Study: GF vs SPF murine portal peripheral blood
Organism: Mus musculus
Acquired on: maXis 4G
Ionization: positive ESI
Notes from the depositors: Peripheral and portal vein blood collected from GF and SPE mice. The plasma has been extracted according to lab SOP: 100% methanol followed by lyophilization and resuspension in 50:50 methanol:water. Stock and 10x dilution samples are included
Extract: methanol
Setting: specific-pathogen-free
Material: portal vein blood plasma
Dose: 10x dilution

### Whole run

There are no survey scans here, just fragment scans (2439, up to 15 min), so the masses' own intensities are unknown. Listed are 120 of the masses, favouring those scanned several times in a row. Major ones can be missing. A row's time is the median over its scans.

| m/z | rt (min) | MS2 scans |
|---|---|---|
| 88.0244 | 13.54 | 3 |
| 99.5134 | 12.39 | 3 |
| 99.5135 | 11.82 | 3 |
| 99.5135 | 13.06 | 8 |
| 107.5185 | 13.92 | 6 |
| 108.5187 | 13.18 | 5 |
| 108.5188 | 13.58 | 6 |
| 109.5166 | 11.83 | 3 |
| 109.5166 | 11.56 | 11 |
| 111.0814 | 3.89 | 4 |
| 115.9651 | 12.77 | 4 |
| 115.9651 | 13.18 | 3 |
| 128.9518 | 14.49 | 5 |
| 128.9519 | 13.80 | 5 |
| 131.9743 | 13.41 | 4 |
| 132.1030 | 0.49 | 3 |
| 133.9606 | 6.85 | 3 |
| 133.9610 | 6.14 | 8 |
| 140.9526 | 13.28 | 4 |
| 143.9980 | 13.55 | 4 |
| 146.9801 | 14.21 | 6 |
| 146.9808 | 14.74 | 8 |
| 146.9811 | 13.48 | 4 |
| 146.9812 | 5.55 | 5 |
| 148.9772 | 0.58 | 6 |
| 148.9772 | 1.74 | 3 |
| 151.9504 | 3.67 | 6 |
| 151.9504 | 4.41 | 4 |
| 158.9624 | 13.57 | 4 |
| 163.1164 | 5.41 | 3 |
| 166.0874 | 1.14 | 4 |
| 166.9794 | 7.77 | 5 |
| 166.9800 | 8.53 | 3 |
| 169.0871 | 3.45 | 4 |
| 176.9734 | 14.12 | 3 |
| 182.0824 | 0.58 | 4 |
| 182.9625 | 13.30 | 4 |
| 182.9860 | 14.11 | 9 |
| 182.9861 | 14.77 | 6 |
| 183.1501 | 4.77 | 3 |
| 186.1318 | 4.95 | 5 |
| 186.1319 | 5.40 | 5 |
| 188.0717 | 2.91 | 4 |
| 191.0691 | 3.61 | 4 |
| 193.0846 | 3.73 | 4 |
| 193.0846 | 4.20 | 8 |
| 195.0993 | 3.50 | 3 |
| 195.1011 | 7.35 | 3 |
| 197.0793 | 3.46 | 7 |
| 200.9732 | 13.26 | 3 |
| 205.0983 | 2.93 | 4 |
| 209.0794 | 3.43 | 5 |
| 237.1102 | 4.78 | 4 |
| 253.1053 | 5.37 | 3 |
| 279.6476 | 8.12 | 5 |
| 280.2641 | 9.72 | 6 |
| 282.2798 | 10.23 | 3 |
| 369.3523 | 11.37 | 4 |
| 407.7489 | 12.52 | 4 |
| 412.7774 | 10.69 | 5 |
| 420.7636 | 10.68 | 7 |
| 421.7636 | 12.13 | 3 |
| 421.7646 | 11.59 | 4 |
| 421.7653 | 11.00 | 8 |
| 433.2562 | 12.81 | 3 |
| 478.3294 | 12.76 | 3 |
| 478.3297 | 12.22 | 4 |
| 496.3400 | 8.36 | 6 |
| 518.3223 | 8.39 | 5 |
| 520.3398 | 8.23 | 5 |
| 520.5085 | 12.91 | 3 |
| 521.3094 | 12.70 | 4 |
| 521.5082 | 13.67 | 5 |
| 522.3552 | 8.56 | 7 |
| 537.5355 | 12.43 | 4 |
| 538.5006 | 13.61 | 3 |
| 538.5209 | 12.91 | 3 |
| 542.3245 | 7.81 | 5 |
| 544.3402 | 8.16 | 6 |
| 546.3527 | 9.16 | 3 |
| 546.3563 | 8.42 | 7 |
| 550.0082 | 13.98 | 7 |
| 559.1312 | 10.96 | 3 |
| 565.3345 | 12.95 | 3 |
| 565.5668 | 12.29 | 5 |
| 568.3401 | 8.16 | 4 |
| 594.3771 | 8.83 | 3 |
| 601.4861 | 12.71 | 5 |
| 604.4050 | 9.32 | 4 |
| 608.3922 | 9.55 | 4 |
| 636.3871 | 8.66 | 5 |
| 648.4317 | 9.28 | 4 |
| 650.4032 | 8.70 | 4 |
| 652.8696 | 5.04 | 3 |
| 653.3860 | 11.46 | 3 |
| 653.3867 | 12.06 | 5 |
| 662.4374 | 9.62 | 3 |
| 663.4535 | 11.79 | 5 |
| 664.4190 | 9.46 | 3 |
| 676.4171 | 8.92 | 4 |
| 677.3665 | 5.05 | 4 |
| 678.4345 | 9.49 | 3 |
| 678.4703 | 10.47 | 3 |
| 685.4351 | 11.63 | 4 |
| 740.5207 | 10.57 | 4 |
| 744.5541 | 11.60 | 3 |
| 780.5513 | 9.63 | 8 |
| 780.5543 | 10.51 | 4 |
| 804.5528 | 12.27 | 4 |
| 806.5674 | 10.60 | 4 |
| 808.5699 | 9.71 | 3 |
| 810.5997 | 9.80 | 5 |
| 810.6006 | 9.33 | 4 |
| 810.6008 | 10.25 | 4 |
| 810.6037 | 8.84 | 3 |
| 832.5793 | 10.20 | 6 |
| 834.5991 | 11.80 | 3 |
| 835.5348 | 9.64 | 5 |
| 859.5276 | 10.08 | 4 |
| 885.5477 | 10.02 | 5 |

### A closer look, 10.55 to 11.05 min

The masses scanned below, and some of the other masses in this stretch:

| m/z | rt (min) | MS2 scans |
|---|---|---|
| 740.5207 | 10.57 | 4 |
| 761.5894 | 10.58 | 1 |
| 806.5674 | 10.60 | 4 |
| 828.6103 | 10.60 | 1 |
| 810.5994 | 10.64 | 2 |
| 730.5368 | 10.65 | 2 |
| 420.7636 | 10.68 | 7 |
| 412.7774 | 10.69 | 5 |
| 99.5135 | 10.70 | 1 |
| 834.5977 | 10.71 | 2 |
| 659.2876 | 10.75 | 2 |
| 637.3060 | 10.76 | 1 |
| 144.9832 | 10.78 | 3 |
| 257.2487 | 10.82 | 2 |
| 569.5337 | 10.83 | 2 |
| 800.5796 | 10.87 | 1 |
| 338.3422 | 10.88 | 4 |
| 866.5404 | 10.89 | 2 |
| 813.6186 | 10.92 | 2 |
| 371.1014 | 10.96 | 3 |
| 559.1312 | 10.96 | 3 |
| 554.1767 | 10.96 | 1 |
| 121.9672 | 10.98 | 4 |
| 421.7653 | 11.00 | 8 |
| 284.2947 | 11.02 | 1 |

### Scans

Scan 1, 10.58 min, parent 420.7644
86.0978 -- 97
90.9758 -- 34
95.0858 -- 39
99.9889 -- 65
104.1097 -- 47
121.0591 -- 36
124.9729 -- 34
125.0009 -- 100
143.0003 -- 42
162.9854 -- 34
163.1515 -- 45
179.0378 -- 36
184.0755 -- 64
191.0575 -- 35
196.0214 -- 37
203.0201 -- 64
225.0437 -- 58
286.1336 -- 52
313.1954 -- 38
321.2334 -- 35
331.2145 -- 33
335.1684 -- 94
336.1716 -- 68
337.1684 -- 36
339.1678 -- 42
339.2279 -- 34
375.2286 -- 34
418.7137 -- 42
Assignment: Formula: undetermined. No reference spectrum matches.

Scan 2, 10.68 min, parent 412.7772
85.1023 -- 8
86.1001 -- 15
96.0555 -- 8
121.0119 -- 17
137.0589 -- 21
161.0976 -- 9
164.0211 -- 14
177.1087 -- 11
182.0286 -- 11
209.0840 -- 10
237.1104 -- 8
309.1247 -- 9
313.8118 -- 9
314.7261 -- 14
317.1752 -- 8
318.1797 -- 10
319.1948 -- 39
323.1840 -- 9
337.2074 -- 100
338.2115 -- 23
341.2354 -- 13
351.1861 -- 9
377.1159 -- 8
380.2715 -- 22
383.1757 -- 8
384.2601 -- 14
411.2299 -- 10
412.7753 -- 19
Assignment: Formula: undetermined. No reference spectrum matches.

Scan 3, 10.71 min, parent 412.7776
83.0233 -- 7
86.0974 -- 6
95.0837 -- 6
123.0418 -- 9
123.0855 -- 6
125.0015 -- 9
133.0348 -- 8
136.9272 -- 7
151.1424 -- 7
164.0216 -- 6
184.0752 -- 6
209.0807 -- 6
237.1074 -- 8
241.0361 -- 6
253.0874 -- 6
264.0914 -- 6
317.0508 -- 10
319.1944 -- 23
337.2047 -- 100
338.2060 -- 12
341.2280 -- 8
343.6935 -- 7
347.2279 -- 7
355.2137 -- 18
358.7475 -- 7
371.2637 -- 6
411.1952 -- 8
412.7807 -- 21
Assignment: Formula: undetermined. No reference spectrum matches.

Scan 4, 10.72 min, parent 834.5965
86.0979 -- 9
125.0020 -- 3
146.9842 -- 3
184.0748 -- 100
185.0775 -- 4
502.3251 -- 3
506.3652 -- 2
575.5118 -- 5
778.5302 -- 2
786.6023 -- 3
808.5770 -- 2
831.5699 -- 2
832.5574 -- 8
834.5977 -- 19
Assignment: C48H85NO8P+; most likely C48H84NO8P as [M+H]+. No structure assigned. Class: Glycerophospholipids.
Peak formulas, by exact mass: m/z 86.0979 C5H12N+; m/z 184.0748 C5H15NO4P+; m/z 834.5977 C48H85NO8P+ precursor

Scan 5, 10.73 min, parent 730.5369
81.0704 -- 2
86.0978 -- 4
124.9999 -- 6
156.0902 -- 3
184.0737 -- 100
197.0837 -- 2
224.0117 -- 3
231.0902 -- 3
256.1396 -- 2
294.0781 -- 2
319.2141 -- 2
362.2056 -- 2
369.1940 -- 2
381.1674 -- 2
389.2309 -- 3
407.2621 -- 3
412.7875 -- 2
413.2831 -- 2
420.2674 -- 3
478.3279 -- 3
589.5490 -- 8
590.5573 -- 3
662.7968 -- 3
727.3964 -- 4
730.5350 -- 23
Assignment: [M+H]+ of PC 32:2, C40H76NO8P (rule-based lipid annotation).
Peak formulas, by exact mass: m/z 86.0978 C5H12N+; m/z 124.9999 C2H6O4P+; m/z 184.0737 C5H15NO4P+; m/z 730.5350 C40H77NO8P+ precursor

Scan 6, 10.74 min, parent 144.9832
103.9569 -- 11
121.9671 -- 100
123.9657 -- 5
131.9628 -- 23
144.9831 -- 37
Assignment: Best ion formula, uncertain: C5H2N2NaS+. This spectrum alone may not be enough to confirm it. Much of the strong signal is not assigned to this ion.

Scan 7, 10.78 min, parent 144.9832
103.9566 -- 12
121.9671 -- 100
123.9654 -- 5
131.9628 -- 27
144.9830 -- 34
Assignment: Best ion formula, uncertain: C5H2N2NaS+. This spectrum alone may not be enough to confirm it. Much of the strong signal is not assigned to this ion.

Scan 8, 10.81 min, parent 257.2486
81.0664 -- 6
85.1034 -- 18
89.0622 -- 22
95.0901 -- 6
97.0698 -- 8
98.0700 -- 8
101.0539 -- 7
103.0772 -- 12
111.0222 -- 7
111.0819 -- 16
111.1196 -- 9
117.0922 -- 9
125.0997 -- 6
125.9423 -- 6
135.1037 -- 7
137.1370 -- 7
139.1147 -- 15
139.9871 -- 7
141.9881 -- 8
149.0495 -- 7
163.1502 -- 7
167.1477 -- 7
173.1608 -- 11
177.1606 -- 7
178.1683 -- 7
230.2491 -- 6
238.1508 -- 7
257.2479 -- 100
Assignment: Best ion formula, uncertain: C16H33O2+.

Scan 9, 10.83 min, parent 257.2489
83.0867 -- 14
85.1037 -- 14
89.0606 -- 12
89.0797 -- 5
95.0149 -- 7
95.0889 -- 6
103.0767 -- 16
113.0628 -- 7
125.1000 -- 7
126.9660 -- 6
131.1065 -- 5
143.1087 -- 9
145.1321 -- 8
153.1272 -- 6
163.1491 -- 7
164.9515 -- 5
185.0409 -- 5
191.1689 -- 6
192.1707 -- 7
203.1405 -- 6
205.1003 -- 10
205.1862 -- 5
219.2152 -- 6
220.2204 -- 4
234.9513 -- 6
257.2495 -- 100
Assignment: Best ion formula, uncertain: C16H33O2+.

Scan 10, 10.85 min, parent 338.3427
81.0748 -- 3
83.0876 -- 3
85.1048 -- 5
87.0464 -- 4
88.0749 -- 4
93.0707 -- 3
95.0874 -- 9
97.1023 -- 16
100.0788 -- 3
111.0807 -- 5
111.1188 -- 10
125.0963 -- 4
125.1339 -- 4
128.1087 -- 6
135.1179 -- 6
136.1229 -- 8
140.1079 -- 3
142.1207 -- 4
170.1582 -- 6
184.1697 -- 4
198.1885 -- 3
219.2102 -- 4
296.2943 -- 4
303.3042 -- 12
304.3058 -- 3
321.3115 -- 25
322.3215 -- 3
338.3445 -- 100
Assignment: Ion formula C22H44NO+; adduct and structure open.

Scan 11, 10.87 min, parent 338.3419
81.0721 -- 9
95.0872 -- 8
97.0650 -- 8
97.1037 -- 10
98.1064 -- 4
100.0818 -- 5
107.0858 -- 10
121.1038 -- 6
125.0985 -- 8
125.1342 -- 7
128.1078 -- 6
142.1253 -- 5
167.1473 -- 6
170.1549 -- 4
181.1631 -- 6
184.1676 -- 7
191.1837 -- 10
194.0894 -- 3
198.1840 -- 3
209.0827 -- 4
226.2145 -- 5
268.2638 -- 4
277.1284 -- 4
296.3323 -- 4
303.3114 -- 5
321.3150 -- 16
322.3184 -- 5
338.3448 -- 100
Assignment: Tentatively the lipid FA 22:1 amide (C22H43NO, [M+H]+).

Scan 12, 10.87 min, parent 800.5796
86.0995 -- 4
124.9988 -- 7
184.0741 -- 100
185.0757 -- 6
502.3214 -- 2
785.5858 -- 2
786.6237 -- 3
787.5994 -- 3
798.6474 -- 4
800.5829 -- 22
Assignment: Tentatively the lipid PC 36:3;O (C44H82NO9P, [M+H]+). This scan alone may not settle the call.
Peak formulas, by exact mass: m/z 184.0741 C5H15NO4P+; m/z 800.5829 C44H83NO9P+ precursor

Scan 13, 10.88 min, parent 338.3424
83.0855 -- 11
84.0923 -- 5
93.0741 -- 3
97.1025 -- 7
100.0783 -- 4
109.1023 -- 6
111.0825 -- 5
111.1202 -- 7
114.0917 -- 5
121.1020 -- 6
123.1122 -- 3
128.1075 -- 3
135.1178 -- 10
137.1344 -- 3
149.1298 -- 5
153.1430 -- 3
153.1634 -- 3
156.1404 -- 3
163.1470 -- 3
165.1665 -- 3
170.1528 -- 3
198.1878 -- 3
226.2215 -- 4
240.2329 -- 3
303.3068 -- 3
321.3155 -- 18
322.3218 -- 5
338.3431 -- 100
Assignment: Ion formula C22H44NO+; adduct and structure open. This scan alone may not settle the call.

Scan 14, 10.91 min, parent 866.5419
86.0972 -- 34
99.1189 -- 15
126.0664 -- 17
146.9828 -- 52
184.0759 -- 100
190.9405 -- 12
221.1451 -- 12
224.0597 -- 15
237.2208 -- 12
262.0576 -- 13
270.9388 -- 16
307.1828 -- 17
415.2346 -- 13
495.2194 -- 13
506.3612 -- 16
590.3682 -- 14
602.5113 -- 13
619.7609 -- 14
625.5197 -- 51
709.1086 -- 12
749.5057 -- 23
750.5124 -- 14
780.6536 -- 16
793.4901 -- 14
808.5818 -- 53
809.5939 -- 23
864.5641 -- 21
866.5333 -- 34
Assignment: Formula: undetermined. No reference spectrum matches.

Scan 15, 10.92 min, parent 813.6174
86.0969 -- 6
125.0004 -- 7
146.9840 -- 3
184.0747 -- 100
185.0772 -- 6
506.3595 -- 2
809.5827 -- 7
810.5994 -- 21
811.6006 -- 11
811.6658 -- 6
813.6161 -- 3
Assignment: Best ion formula, uncertain: C45H86N2O8P+. This ion alone may not settle the call.
Peak formulas, by exact mass: m/z 86.0969 C5H12N+; m/z 125.0004 C2H6O4P+; m/z 184.0747 C5H15NO4P+; m/z 813.6161 C45H86N2O8P+ precursor

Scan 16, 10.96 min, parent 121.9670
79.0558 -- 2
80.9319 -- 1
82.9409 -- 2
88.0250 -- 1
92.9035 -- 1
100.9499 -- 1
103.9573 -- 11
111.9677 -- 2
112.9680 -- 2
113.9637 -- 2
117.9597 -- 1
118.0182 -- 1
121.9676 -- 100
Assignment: Likely inorganic or metal-containing ion.

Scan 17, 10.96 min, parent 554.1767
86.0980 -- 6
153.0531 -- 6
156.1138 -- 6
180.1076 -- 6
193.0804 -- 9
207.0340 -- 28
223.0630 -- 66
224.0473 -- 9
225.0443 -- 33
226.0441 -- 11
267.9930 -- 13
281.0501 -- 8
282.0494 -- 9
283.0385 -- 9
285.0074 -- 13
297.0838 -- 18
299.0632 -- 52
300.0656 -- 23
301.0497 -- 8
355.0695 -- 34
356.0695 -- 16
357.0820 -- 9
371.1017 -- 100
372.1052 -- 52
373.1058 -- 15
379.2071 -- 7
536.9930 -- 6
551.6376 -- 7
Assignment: Likely siloxane background ion.

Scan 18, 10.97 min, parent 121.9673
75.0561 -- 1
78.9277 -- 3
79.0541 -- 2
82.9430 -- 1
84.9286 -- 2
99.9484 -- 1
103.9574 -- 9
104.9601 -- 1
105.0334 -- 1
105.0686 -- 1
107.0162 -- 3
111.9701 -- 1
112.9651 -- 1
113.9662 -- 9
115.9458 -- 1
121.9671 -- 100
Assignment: Likely inorganic or metal-containing ion.

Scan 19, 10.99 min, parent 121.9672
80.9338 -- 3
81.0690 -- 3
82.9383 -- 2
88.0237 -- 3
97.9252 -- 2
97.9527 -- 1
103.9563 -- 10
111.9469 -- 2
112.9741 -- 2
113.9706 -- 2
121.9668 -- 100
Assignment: Likely inorganic or metal-containing ion.

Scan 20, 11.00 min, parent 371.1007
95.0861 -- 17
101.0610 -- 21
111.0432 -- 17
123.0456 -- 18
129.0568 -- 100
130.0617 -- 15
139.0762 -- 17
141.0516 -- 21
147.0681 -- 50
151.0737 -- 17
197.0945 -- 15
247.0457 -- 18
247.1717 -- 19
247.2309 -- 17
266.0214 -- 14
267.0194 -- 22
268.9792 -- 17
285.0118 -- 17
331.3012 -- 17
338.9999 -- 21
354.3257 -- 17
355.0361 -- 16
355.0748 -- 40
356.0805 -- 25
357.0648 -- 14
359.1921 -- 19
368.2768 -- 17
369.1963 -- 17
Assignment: Likely siloxane background ion. This scan alone may not settle the call.

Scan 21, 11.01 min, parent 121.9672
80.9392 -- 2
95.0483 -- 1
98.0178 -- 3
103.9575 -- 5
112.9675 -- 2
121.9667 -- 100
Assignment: Likely inorganic or metal-containing ion.

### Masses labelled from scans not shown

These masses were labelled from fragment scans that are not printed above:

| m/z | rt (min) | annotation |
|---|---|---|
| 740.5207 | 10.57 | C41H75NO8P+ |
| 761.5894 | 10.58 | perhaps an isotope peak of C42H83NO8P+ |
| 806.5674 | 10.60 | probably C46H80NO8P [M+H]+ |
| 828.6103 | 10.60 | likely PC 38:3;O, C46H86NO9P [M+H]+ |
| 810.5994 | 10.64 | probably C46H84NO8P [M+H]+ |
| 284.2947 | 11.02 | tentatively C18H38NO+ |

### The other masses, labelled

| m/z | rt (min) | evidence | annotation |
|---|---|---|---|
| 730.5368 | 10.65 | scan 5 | PC 32:2, C40H76NO8P [M+H]+ |
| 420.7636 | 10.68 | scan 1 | no label |
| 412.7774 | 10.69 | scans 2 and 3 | no label |
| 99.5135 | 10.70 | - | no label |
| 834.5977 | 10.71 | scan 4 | probably C48H84NO8P [M+H]+ |
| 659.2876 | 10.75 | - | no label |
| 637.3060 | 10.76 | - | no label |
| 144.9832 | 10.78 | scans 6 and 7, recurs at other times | tentatively C5H2N2NaS+ (the spectrum may be mixed) (perhaps background, or a peak's tail) |
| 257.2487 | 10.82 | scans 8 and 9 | tentatively C16H33O2+ |
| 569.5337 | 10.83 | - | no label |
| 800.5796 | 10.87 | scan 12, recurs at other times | tentatively PC 36:3;O, C44H82NO9P [M+H]+ (perhaps background, or a peak's tail) |
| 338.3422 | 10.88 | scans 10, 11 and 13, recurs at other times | tentatively FA 22:1 amide, C22H43NO [M+H]+, usually a lab contaminant (perhaps background, or a peak's tail) |
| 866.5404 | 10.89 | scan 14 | no label |
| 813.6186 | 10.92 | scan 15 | tentatively C45H86N2O8P+ |
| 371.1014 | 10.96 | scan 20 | probably a siloxane background ion |
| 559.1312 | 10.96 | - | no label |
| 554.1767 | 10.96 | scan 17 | probably a siloxane background ion |
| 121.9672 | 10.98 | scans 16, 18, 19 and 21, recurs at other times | probably an inorganic or metal-containing ion (perhaps background, or a peak's tail) |
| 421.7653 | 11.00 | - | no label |